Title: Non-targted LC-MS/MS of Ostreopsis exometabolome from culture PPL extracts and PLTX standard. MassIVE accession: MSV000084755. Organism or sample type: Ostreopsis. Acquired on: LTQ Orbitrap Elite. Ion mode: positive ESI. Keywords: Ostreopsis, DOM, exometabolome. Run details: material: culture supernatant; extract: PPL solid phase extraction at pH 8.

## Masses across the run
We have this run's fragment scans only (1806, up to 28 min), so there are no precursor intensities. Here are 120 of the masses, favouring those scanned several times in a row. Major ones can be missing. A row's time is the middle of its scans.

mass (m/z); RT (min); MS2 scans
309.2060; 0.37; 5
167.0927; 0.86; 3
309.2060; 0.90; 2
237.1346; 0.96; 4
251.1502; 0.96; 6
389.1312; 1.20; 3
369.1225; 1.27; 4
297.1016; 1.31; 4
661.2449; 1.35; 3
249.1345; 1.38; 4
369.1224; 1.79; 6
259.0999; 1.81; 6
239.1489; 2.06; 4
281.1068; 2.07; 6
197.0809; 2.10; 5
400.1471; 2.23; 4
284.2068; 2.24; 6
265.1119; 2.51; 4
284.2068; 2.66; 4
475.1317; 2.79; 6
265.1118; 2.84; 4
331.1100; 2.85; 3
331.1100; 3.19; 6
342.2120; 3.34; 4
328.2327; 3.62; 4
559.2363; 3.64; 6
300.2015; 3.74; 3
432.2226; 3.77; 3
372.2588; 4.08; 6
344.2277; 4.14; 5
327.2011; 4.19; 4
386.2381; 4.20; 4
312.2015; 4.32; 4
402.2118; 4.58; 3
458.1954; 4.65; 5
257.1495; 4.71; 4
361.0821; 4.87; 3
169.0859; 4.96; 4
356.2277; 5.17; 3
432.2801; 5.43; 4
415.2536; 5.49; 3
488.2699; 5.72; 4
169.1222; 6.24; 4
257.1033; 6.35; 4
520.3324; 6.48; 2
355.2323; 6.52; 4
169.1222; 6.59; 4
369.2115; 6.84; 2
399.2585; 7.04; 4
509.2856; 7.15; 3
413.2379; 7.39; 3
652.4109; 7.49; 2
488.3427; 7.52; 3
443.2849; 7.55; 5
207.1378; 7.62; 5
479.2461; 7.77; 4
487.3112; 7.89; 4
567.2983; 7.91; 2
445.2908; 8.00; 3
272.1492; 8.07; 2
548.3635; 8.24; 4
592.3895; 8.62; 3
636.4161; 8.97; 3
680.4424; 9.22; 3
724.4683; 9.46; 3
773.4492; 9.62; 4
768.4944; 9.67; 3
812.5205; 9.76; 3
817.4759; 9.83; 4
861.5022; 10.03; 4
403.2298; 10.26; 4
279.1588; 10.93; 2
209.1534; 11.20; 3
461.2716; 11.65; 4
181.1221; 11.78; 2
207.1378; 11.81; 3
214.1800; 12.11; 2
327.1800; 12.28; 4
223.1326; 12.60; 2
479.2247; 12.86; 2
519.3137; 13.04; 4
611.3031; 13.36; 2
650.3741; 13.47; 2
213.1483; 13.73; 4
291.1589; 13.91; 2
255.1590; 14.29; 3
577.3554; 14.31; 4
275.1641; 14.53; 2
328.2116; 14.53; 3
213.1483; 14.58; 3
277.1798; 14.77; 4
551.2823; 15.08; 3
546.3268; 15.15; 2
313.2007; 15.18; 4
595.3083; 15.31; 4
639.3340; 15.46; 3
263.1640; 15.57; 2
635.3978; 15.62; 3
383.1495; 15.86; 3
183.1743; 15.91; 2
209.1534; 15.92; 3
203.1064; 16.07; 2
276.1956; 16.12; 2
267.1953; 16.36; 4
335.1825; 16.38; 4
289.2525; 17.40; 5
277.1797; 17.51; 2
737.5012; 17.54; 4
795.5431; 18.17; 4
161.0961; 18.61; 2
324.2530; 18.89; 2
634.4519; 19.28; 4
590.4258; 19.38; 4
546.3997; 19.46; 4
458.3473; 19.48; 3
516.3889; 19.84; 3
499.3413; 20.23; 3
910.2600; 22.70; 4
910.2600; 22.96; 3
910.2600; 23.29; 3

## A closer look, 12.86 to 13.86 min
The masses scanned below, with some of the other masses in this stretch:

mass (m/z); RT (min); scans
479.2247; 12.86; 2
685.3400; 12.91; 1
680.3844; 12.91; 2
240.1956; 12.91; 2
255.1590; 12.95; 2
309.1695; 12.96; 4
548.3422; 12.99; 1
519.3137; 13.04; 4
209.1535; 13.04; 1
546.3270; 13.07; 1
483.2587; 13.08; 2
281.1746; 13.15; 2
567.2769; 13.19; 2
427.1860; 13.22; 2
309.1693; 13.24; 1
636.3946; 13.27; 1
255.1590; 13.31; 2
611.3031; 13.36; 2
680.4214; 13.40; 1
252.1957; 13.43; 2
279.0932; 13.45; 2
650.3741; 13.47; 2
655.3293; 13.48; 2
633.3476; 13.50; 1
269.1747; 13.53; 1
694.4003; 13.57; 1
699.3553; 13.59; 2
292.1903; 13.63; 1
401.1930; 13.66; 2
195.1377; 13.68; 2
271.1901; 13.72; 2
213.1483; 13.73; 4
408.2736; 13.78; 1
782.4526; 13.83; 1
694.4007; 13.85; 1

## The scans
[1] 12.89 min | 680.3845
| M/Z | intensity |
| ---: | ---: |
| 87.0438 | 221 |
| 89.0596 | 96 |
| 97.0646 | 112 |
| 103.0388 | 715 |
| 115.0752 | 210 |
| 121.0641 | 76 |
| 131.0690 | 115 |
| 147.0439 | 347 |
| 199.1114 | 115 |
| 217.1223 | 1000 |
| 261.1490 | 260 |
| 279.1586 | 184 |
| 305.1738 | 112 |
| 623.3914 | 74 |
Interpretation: Likely formula C32H54O14 ([M+NH4]+, ion C32H58NO14+). Confidence 0.94.
Assigned peaks: 305.1738 C18H25O4+; 279.1586 C16H23O4+; 261.1490 C16H21O3+; 217.1223 C14H17O2+; 199.1114 C14H15O+; 147.0439 C9H7O2+; 121.0641 C8H9O+; 115.0752 C6H11O2+; 103.0388 C4H7O3+; 97.0646 C6H9O+; 89.0596 C4H9O2+; 87.0438 C4H7O2+

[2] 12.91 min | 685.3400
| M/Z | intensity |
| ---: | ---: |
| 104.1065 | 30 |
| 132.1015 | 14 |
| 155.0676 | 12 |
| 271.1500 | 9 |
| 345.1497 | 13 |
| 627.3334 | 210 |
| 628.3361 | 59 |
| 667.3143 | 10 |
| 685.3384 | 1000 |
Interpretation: Comes out with scan 1, and together they fit one molecule, C32H54O14, as [M+NH4]+ there and [M+Na]+ here. The ion is then C32H54NaO14+.
Assigned peaks: 685.3384 C32H54NaO14+ precursor; 627.3334 C30H52NaO12+ (C2H2O2 lost); 155.0676 C6H12NaO3+

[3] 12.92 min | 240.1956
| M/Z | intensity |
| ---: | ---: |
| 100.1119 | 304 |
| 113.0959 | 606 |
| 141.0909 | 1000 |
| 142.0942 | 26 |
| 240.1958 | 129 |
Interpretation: Likely formula C14H25NO2 ([M+H]+, ion C14H26NO2+). Confidence 0.96.
Assigned peaks: 240.1958 C14H26NO2+ precursor; 141.0909 C8H13O2+ (C6H13N lost); 113.0959 C7H13O+; 100.1119 C6H14N+

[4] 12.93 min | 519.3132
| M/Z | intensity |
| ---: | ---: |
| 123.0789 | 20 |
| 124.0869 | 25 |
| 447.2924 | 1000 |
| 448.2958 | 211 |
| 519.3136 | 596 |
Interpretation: Likely formula C24H48O10 ([M+Na]+, ion C24H48NaO10+). Confidence 0.85. Class: Carboxylic acids and derivatives.
Candidates for C24H48O10 [M+Na]+, with the chance of each: CC(O)COC(C)COC(C)COC(C)COC(C)COC(C)COC(C)COCCC(=O)O (0.22); CC(O)COC(C)COC(C)COC(C)COC(C)COC(C)COC(C)COC(C)C(=O)O (in silico) (0.04); CCCCCCCOCCOCCOCCOCCOCCOCCOCCOCCC(=O)O (0.03); CC(CO)OCC(C)OCC(C)OCC(C)OCC(C)OCC(C)OCC(C)OCCC(=O)O (in silico) (0.03); something else (0.68)
Assigned peaks: 519.3136 C24H48NaO10+ precursor; 447.2924 C21H44NaO8+ (C3H4O2 lost)

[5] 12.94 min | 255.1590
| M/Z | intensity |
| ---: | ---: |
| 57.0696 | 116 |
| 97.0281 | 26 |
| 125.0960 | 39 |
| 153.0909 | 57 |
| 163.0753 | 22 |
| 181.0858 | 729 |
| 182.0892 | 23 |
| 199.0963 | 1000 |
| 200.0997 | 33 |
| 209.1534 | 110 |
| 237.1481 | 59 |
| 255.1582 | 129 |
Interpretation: The ion is C14H23O4+. Confidence 1.00.
Assigned peaks: 255.1582 C14H23O4+ precursor; 237.1481 C14H21O3+ (H2O lost); 209.1534 C13H21O2+ (CH2O2 lost); 199.0963 C10H15O4+ (C4H8 lost); 181.0858 C10H13O3+ (C4H10O lost); 153.0909 C9H13O2+; 57.0696 C4H9+

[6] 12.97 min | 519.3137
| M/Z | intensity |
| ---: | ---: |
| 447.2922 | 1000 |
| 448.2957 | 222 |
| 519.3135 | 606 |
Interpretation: Likely formula C24H48O10 ([M+Na]+, ion C24H48NaO10+). Confidence 0.85. Class: Carboxylic acids and derivatives.
Candidates for C24H48O10 [M+Na]+, with the chance of each: CC(O)COC(C)COC(C)COC(C)COC(C)COC(C)COC(C)COCCC(=O)O (0.22); CC(O)COC(C)COC(C)COC(C)COC(C)COC(C)COC(C)COC(C)C(=O)O (in silico) (0.04); CCCCCCCOCCOCCOCCOCCOCCOCCOCCOCCC(=O)O (0.03); CC(CO)OCC(C)OCC(C)OCC(C)OCC(C)OCC(C)OCC(C)OCCC(=O)O (in silico) (0.03); something else (0.68)
Assigned peaks: 519.3135 C24H48NaO10+ precursor; 447.2922 C21H44NaO8+ (C3H4O2 lost)

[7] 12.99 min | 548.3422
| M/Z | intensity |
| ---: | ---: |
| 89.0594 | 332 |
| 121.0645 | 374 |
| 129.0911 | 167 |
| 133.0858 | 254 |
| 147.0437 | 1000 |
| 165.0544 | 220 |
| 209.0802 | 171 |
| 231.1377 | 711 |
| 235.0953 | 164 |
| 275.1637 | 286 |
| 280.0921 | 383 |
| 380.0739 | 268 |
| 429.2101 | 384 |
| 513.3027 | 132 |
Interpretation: Likely formula C27H46O10 ([M+NH4]+, ion C27H50NO10+). Confidence 0.78.
Assigned peaks: 275.1637 C17H23O3+; 235.0953 C13H15O4+; 231.1377 C15H19O2+; 209.0802 C11H13O4+; 165.0544 C9H9O3+; 147.0437 C9H7O2+; 133.0858 C6H13O3+; 129.0911 C7H13O2+; 121.0645 C8H9O+; 89.0594 C4H9O2+

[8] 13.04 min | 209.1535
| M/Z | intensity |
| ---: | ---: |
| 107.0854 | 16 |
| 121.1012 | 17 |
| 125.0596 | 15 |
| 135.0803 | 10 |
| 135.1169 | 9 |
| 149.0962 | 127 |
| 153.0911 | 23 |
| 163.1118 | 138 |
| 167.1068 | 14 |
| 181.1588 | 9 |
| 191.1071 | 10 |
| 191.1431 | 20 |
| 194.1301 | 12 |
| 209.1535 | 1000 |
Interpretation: Likely formula C13H20O2 ([M+H]+, ion C13H21O2+). Confidence 0.88.
Assigned peaks: 209.1535 C13H21O2+ precursor; 191.1431 C13H19O+ (H2O lost); 181.1588 C12H21O+ (CO lost); 167.1068 C10H15O2+ (C3H6 lost); 163.1118 C11H15O+ (C2H6O lost); 153.0911 C9H13O2+ (C4H8 lost); 149.0962 C10H13O+ (C3H8O lost); 135.1169 C10H15+ (C3H6O2 lost); 135.0803 C9H11O+ (C4H10O lost); 125.0596 C7H9O2+ (C6H12 lost); 121.1012 C9H13+ (C4H8O2 lost); 107.0854 C8H11+

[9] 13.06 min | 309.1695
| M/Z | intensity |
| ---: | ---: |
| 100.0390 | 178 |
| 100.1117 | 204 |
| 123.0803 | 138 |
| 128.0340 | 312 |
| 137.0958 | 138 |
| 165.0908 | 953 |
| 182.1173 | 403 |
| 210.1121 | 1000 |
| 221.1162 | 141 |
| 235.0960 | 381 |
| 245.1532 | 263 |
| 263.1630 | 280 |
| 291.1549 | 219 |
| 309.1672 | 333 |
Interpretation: Best ion formula, uncertain: C17H25O5+. Confidence 0.69.
Assigned peaks: 309.1672 C17H25O5+ precursor; 263.1630 C16H23O3+ (CH2O2 lost); 245.1532 C16H21O2+ (CH2O2 + H2O lost); 235.0960 C13H15O4+ (C4H10O lost); 221.1162 C13H17O3+ (C4H8O2 lost); 165.0908 C10H13O2+; 137.0958 C9H13O+; 123.0803 C8H11O+

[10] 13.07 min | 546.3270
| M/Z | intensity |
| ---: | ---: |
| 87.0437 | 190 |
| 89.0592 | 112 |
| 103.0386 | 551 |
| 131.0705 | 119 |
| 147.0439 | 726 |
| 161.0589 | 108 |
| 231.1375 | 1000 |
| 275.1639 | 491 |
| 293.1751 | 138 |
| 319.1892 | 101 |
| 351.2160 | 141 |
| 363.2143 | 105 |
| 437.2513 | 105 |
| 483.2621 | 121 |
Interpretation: Best ion formula, uncertain: C27H48NO10+. Confidence 0.51.
Assigned peaks: 437.2513 C24H37O7+; 351.2160 C20H31O5+; 293.1751 C17H25O4+; 275.1639 C17H23O3+; 231.1375 C15H19O2+; 161.0589 C10H9O2+; 147.0439 C9H7O2+; 131.0705 C6H11O3+; 103.0386 C4H7O3+; 89.0592 C4H9O2+; 87.0437 C4H7O2+

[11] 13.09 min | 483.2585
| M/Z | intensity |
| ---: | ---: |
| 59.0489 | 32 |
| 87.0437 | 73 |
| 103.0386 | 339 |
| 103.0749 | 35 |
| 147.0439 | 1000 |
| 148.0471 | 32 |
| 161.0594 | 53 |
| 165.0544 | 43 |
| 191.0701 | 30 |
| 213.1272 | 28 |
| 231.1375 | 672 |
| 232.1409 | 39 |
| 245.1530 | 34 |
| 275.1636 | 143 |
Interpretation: The ion is C25H39O9+. Confidence 0.95.
Assigned peaks: 275.1636 C17H23O3+; 231.1375 C15H19O2+; 165.0544 C9H9O3+; 161.0594 C10H9O2+; 147.0439 C9H7O2+; 103.0386 C4H7O3+; 87.0437 C4H7O2+

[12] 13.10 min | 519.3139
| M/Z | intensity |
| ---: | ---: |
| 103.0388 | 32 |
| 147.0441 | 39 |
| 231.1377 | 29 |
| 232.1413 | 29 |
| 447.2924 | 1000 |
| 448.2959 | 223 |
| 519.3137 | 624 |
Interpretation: Likely formula C24H48O10 ([M+Na]+, ion C24H48NaO10+). Confidence 0.84. Class: Carboxylic acids and derivatives.
Candidates for C24H48O10 [M+Na]+, with the chance of each: CC(O)COC(C)COC(C)COC(C)COC(C)COC(C)COC(C)COCCC(=O)O (0.22); CC(O)COC(C)COC(C)COC(C)COC(C)COC(C)COC(C)COC(C)C(=O)O (in silico) (0.04); CCCCCCCOCCOCCOCCOCCOCCOCCOCCOCCC(=O)O (0.03); CC(CO)OCC(C)OCC(C)OCC(C)OCC(C)OCC(C)OCC(C)OCCC(=O)O (in silico) (0.03); something else (0.68)
Assigned peaks: 519.3137 C24H48NaO10+ precursor; 447.2924 C21H44NaO8+ (C3H4O2 lost)

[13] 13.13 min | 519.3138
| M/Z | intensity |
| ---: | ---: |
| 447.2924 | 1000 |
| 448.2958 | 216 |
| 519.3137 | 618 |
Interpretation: Likely formula C24H48O10 ([M+Na]+, ion C24H48NaO10+). Confidence 0.85. Class: Carboxylic acids and derivatives.
Candidates for C24H48O10 [M+Na]+, with the chance of each: CC(O)COC(C)COC(C)COC(C)COC(C)COC(C)COC(C)COCCC(=O)O (0.22); CC(O)COC(C)COC(C)COC(C)COC(C)COC(C)COC(C)COC(C)C(=O)O (in silico) (0.04); CCCCCCCOCCOCCOCCOCCOCCOCCOCCOCCC(=O)O (0.03); CC(CO)OCC(C)OCC(C)OCC(C)OCC(C)OCC(C)OCC(C)OCCC(=O)O (in silico) (0.03); something else (0.68)
Assigned peaks: 519.3137 C24H48NaO10+ precursor; 447.2924 C21H44NaO8+ (C3H4O2 lost)

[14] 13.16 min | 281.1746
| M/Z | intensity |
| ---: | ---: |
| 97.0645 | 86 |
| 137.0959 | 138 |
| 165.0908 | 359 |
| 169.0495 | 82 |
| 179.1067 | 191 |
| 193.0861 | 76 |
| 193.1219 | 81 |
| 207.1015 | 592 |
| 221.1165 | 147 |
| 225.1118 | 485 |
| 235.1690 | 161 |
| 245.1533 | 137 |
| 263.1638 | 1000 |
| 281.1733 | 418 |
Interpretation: Likely formula C16H24O4 ([M+H]+, ion C16H25O4+). Confidence 0.86.
Assigned peaks: 281.1733 C16H25O4+ precursor; 263.1638 C16H23O3+ (H2O lost); 245.1533 C16H21O2+ (2 H2O lost); 235.1690 C15H23O2+ (CH2O2 lost); 225.1118 C12H17O4+ (C4H8 lost); 221.1165 C13H17O3+ (C3H8O lost); 207.1015 C12H15O3+ (C4H10O lost); 193.1219 C12H17O2+ (C4H8O2 lost); 193.0861 C11H13O3+ (C5H12O lost); 179.1067 C11H15O2+; 169.0495 C8H9O4+; 165.0908 C10H13O2+; 137.0959 C9H13O+; 97.0645 C6H9O+

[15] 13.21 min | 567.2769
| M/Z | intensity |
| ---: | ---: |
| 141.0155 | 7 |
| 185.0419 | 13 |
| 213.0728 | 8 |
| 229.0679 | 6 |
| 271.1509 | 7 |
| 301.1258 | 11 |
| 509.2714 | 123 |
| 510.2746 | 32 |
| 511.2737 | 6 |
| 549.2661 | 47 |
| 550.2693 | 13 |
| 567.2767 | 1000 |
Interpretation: Likely formula C27H44O11 ([M+Na]+, ion C27H44NaO11+). Confidence 0.95. Class: Steroids and steroid derivatives.
Candidates for C27H44O11 [M+Na]+, with the chance of each: CC12CCC(C3(O)OC(C(=O)O)C(O)C(O)C3O)CC1CCC1C2C(O)CC2(C)C1CCC2(O)C(O)CO (0.10); something else (0.90)
Assigned peaks: 567.2767 C27H44NaO11+ precursor; 549.2661 C27H42NaO10+ (H2O lost); 509.2714 C25H42NaO9+ (C2H2O2 lost); 301.1258 C12H22NaO7+; 271.1509 C12H24NaO5+; 229.0679 C8H14NaO6+; 213.0728 C8H14NaO5+; 185.0419 C6H10NaO5+; 141.0155 C4H6NaO4+

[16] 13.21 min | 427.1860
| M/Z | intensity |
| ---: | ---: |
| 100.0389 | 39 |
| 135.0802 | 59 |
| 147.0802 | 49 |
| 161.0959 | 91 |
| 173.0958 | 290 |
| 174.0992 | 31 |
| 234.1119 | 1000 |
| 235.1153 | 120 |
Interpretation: Likely CC(C)(c1ccc(OCC2CNC(=O)O2)cc1)c1ccc(OCC2CNC(=O)O2)cc1 (C23H26N2O6, [M+H]+). Confidence 0.72. Class: Benzene and substituted derivatives.
Candidates for C23H26N2O6 [M+H]+, with the chance of each: CC(C)(c1ccc(OCC2CNC(=O)O2)cc1)c1ccc(OCC2CNC(=O)O2)cc1 (0.72); something else (0.28)
Assigned peaks: 234.1119 C13H16NO3+; 173.0958 C12H13O+; 161.0959 C11H13O+; 147.0802 C10H11O+; 135.0802 C9H11O+

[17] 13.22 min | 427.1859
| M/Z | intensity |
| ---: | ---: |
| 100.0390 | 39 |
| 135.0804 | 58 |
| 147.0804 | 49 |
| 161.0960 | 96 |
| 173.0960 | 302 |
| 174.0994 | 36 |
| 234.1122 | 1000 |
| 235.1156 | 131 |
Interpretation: Likely CC(C)(c1ccc(OCC2CNC(=O)O2)cc1)c1ccc(OCC2CNC(=O)O2)cc1 (C23H26N2O6, [M+H]+). Confidence 0.72. Class: Benzene and substituted derivatives.
Candidates for C23H26N2O6 [M+H]+, with the chance of each: CC(C)(c1ccc(OCC2CNC(=O)O2)cc1)c1ccc(OCC2CNC(=O)O2)cc1 (0.72); something else (0.28)
Assigned peaks: 234.1122 C13H16NO3+; 173.0960 C12H13O+; 161.0960 C11H13O+; 147.0804 C10H11O+; 135.0804 C9H11O+

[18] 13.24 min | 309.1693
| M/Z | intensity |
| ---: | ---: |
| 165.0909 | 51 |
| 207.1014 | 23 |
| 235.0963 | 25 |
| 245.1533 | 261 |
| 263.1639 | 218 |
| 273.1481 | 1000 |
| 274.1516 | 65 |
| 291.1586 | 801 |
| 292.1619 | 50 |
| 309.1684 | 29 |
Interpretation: Likely formula C17H24O5 ([M+H]+, ion C17H25O5+). Confidence 0.86.
Assigned peaks: 309.1684 C17H25O5+ precursor; 291.1586 C17H23O4+ (H2O lost); 273.1481 C17H21O3+ (2 H2O lost); 263.1639 C16H23O3+ (CH2O2 lost); 245.1533 C16H21O2+ (CH2O2 + H2O lost); 165.0909 C10H13O2+

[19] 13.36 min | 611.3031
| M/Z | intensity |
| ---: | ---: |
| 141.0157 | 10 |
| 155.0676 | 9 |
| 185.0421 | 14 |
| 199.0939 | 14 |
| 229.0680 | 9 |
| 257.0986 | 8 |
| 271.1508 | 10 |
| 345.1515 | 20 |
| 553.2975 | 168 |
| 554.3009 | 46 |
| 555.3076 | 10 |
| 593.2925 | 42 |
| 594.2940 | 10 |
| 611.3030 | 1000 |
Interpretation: Best ion formula, uncertain: C29H48NaO12+. Confidence 0.51.
Assigned peaks: 611.3030 C29H48NaO12+ precursor; 593.2925 C29H46NaO11+ (H2O lost); 553.2975 C27H46NaO10+ (C2H2O2 lost); 345.1515 C14H26NaO8+; 271.1508 C12H24NaO5+; 257.0986 C10H18NaO6+; 229.0680 C8H14NaO6+; 199.0939 C8H16NaO4+; 185.0421 C6H10NaO5+; 155.0676 C6H12NaO3+; 141.0157 C4H6NaO4+

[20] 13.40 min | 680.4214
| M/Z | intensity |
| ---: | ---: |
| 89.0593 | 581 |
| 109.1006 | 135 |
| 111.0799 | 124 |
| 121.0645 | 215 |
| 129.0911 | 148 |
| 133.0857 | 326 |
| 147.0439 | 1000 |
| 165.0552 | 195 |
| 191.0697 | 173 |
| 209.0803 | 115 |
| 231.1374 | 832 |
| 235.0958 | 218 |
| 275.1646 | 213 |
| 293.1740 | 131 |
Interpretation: Small ions: 133.0857 C6H13O3+, 129.0911 C7H13O2+, 121.0645 C8H9O+, 111.0799 C7H11O+, 109.1006 C8H13+, 89.0593 C4H9O2+. Possible markers: 133.0857 (polyethylene glycol unit), 89.0593 (polyethylene glycol unit).

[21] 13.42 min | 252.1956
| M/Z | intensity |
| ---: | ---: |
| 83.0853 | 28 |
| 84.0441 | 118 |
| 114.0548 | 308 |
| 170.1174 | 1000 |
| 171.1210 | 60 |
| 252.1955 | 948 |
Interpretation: The ion is C15H26NO2+. Confidence 0.99.
Assigned peaks: 252.1955 C15H26NO2+ precursor; 170.1174 C9H16NO2+ (C6H10 lost); 114.0548 C5H8NO2+; 84.0441 C4H6NO+

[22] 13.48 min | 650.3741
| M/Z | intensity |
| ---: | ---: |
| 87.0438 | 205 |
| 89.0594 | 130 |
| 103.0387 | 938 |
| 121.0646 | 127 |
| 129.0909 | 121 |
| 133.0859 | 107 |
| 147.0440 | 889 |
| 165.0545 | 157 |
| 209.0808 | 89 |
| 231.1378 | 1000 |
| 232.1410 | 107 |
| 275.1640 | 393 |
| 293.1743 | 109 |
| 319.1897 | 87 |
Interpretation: Likely formula C31H52O13 ([M+NH4]+, ion C31H56NO13+). Confidence 0.98.
Assigned peaks: 319.1897 C19H27O4+; 293.1743 C17H25O4+; 275.1640 C17H23O3+; 231.1378 C15H19O2+; 209.0808 C11H13O4+; 165.0545 C9H9O3+; 147.0440 C9H7O2+; 133.0859 C6H13O3+; 129.0909 C7H13O2+; 121.0646 C8H9O+; 103.0387 C4H7O3+; 89.0594 C4H9O2+; 87.0438 C4H7O2+

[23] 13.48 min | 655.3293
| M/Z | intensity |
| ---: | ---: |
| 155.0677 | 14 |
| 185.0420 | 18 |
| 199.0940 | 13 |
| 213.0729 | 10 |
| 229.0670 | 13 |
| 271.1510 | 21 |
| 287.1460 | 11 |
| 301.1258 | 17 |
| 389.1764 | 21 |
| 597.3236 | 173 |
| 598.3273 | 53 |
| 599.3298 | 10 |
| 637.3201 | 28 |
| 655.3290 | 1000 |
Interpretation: Comes out with scan 22, and together they fit one molecule, C31H52O13, as [M+NH4]+ there and [M+Na]+ here. So this ion is probably C31H52NaO13+.
Assigned peaks: 655.3290 C31H52NaO13+ precursor; 637.3201 C31H50NaO12+ (H2O lost); 597.3236 C29H50NaO11+ (C2H2O2 lost); 389.1764 C16H30NaO9+; 301.1258 C12H22NaO7+; 287.1460 C12H24NaO6+; 271.1510 C12H24NaO5+; 229.0670 C8H14NaO6+; 213.0729 C8H14NaO5+; 199.0940 C8H16NaO4+; 185.0420 C6H10NaO5+; 155.0677 C6H12NaO3+

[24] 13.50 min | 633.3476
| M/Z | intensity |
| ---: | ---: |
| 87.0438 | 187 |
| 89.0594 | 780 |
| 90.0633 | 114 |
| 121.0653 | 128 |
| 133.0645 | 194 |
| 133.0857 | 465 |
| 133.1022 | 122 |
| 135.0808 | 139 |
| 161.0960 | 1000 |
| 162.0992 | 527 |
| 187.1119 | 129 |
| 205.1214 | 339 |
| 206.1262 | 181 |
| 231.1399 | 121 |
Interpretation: Elutes with scan 22, and together they fit one molecule, C31H52O13, as [M+NH4]+ there and [M+H]+ here. So this ion is probably C31H53O13+.
Assigned peaks: 205.1214 C13H17O2+; 187.1119 C13H15O+; 161.0960 C11H13O+; 135.0808 C9H11O+; 133.0857 C6H13O3+; 133.0645 C9H9O+; 121.0653 C8H9O+; 89.0594 C4H9O2+; 87.0438 C4H7O2+

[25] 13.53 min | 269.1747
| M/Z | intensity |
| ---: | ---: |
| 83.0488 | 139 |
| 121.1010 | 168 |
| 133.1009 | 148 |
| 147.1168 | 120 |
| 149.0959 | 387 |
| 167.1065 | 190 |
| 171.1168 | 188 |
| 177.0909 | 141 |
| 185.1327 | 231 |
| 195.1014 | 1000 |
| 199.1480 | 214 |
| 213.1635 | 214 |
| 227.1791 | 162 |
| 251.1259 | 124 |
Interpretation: The ion is C15H25O4+. Confidence 0.99.
Assigned peaks: 195.1014 C11H15O3+ (C4H10O lost); 185.1327 C14H17+; 171.1168 C13H15+; 167.1065 C10H15O2+; 149.0959 C10H13O+; 147.1168 C11H15+; 133.1009 C10H13+; 121.1010 C9H13+; 83.0488 C5H7O+

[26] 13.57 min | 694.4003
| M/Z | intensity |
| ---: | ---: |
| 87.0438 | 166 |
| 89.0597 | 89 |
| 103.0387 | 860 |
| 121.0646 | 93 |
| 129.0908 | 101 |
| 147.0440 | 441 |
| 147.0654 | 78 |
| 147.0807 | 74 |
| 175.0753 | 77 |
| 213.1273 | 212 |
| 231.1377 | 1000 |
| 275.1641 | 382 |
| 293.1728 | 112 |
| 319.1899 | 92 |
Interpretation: Likely formula C33H56O14 ([M+NH4]+, ion C33H60NO14+). Confidence 0.95.
Assigned peaks: 319.1899 C19H27O4+; 275.1641 C17H23O3+; 231.1377 C15H19O2+; 213.1273 C15H17O+; 175.0753 C11H11O2+; 147.0807 C10H11O+; 147.0654 C6H11O4+; 147.0440 C9H7O2+; 129.0908 C7H13O2+; 121.0646 C8H9O+; 103.0387 C4H7O3+; 89.0597 C4H9O2+; 87.0438 C4H7O2+

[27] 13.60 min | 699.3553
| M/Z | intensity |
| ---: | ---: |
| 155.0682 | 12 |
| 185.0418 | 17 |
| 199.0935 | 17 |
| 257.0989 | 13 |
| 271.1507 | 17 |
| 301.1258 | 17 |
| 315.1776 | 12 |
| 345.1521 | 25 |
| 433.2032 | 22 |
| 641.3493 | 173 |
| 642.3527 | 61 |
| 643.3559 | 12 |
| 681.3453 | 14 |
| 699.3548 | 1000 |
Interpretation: Appears at about the same time as scan 26, and the two masses fit one molecule, C33H56O14, as [M+NH4]+ there and [M+Na]+ here. The ion is then C33H56NaO14+.
Assigned peaks: 699.3548 C33H56NaO14+ precursor; 681.3453 C33H54NaO13+ (H2O lost); 641.3493 C31H54NaO12+ (C2H2O2 lost); 433.2032 C18H34NaO10+; 345.1521 C14H26NaO8+; 315.1776 C14H28NaO6+; 301.1258 C12H22NaO7+; 271.1507 C12H24NaO5+; 257.0989 C10H18NaO6+; 199.0935 C8H16NaO4+; 185.0418 C6H10NaO5+; 155.0682 C6H12NaO3+

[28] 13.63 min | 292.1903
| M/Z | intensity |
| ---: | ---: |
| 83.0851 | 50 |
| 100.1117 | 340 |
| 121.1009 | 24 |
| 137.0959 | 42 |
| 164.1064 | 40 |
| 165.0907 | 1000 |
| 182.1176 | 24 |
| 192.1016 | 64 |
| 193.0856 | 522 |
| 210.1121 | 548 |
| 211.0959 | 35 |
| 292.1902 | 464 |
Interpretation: Likely formula C17H25NO3 ([M+H]+, ion C17H26NO3+). Confidence 0.97.
Candidates for C17H25NO3 [M+H]+, with the chance of each: CC12CCC(C(=O)NC3CCCCC3)(C(=O)C1=O)C2(C)C (0.11); CC1=C(C(=O)NC2CCCCC2)C2(CCCCC2)OC1=O (0.06); something else (0.83)
Assigned peaks: 292.1902 C17H26NO3+ precursor; 210.1121 C11H16NO3+ (C6H10 lost); 193.0856 C11H13O3+ (C6H13N lost); 192.1016 C11H14NO2+; 165.0907 C10H13O2+; 137.0959 C9H13O+; 100.1117 C6H14N+; 83.0851 C6H11+

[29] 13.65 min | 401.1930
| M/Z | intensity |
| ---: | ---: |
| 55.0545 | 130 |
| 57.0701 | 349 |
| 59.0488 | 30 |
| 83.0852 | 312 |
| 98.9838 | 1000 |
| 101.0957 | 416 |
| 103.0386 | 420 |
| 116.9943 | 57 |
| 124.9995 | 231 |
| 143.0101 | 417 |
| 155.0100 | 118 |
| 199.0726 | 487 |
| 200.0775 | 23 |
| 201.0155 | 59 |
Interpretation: Likely formula C16H33O9P ([M+H]+, ion C16H34O9P+). Confidence 0.96. Class: Organic phosphoric acids and derivatives.
Candidates for C16H33O9P [M+H]+, with the chance of each: CCCCOCCOP(=O)(OCCOCCCC)OCCOCC(=O)O (in silico) (0.19); something else (0.81)
Assigned peaks: 201.0155 C4H10O7P+; 199.0726 C6H16O5P+; 155.0100 C3H8O5P+; 143.0101 C2H8O5P+; 124.9995 C2H6O4P+; 103.0386 C4H7O3+; 101.0957 C6H13O+; 98.9838 H4O4P+; 83.0852 C6H11+; 57.0701 C4H9+; 55.0545 C4H7+

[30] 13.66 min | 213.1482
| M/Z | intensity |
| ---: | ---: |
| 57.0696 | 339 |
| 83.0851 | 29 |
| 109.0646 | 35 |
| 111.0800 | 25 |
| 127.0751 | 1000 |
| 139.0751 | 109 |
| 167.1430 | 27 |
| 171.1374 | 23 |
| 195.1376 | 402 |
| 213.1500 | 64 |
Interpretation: The ion is C12H21O3+. Confidence 1.00.
Assigned peaks: 213.1500 C12H21O3+ precursor; 195.1376 C12H19O2+ (H2O lost); 139.0751 C8H11O2+ (C4H10O lost); 127.0751 C7H11O2+ (C5H10O lost); 57.0696 C4H9+

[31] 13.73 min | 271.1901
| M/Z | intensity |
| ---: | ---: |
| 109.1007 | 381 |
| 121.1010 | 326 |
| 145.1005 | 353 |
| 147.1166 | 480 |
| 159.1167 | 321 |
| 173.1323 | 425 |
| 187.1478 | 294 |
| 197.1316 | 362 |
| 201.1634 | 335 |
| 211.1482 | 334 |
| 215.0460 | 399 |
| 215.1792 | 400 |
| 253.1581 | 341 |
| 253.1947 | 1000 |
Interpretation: Likely formula C15H26O4 ([M+H]+, ion C15H27O4+). A better scan would help confirm this. Confidence 0.87.
Assigned peaks: 187.1478 C14H19+; 173.1323 C13H17+; 159.1167 C12H15+; 147.1166 C11H15+; 145.1005 C11H13+; 121.1010 C9H13+; 109.1007 C8H13+

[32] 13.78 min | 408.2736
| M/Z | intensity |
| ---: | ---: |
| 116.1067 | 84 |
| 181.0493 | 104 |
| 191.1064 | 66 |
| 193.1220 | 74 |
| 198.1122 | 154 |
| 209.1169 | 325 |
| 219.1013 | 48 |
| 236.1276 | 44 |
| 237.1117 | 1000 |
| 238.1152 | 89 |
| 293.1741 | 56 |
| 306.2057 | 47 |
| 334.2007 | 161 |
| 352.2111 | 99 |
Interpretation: The ion is C23H38NO5+. Confidence 1.00.
Assigned peaks: 352.2111 C19H30NO5+ (C4H8 lost); 334.2007 C19H28NO4+ (C4H10O lost); 306.2057 C18H28NO3+; 293.1741 C17H25O4+; 237.1117 C13H17O4+; 236.1276 C13H18NO3+; 219.1013 C13H15O3+; 209.1169 C12H17O3+; 198.1122 C10H16NO3+; 193.1220 C12H17O2+; 191.1064 C12H15O2+; 181.0493 C9H9O4+; 116.1067 C6H14NO+

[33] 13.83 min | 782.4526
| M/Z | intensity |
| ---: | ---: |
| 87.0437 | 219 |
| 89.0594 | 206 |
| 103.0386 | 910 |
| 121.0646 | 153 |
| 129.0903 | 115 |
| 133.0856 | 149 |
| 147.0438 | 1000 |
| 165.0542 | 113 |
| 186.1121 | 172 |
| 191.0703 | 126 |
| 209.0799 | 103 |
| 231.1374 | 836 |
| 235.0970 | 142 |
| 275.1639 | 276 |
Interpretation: Small ions: 133.0856 C6H13O3+, 121.0646 C8H9O+, 103.0386 C4H7O3+, 89.0594 C4H9O2+, 87.0437 C4H7O2+. Possible markers: 89.0594 (polyethylene glycol unit).

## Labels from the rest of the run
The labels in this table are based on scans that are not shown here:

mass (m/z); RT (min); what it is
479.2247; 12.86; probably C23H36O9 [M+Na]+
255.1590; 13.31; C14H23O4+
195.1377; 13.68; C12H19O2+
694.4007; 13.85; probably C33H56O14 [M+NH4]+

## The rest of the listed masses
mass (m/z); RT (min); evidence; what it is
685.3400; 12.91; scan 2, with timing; probably [M+Na]+ of the molecule that gives 680.3844 (C32H54O14), in a PEG-type series, so probably a contaminant
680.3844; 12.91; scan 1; probably C32H54O14 [M+NH4]+, in a PEG-type series, so probably a contaminant
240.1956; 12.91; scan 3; probably C14H25NO2 [M+H]+
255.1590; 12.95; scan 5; C14H23O4+
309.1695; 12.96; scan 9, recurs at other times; tentatively C17H25O5+ (perhaps background, or a peak's tail)
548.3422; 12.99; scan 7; probably C27H46O10 [M+NH4]+
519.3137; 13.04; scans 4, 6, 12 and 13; probably C24H48O10 [M+Na]+
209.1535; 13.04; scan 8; probably C13H20O2 [M+H]+
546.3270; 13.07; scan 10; tentatively C27H48NO10+
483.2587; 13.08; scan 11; C25H39O9+
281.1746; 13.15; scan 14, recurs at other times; probably C16H24O4 [M+H]+ (perhaps background, or a peak's tail)
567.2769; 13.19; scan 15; probably C27H44O11 [M+Na]+
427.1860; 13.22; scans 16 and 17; likely CC(C)(c1ccc(OCC2CNC(=O)O2)cc1)c1ccc(OCC2CNC(=O)O2)cc1, C23H26N2O6 [M+H]+, usually a lab contaminant
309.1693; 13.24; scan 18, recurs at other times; probably C17H24O5 [M+H]+ (perhaps background, or a peak's tail)
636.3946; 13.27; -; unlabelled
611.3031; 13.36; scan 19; tentatively C29H48NaO12+
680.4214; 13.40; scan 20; unlabelled
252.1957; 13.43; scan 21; C15H26NO2+
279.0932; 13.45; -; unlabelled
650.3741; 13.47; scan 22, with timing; probably [M+NH4]+ of the molecule that gives 633.3476 (C31H52O13)
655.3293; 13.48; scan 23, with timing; probably [M+Na]+ of the molecule that gives 633.3476 (C31H52O13)
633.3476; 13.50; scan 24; probably C31H52O13 [M+H]+
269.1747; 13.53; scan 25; C15H25O4+
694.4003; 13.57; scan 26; probably C33H56O14 [M+NH4]+
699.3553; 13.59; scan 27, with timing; probably [M+Na]+ of the molecule that gives 694.4003 (C33H56O14)
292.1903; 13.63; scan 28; probably C17H25NO3 [M+H]+
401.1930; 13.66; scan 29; probably C16H33O9P [M+H]+
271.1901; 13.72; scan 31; probably C15H26O4 [M+H]+
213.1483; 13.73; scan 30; C12H21O3+
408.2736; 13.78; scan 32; C23H38NO5+
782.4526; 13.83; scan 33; unlabelled

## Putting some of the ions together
- At 12.91 min, 2 masses probably come from one molecule, C32H54O14, in a PEG-type series, so probably a contaminant: 680.3844 [M+NH4]+ and 685.3400 [M+Na]+.
- At 13.50 min, 3 masses probably come from one molecule, C31H52O13: 633.3476 [M+H]+, 655.3293 [M+Na]+ and 650.3741 [M+NH4]+.
- At 13.57 min, 2 masses probably come from one molecule, C33H56O14: 694.4003 [M+NH4]+ and 699.3553 [M+Na]+.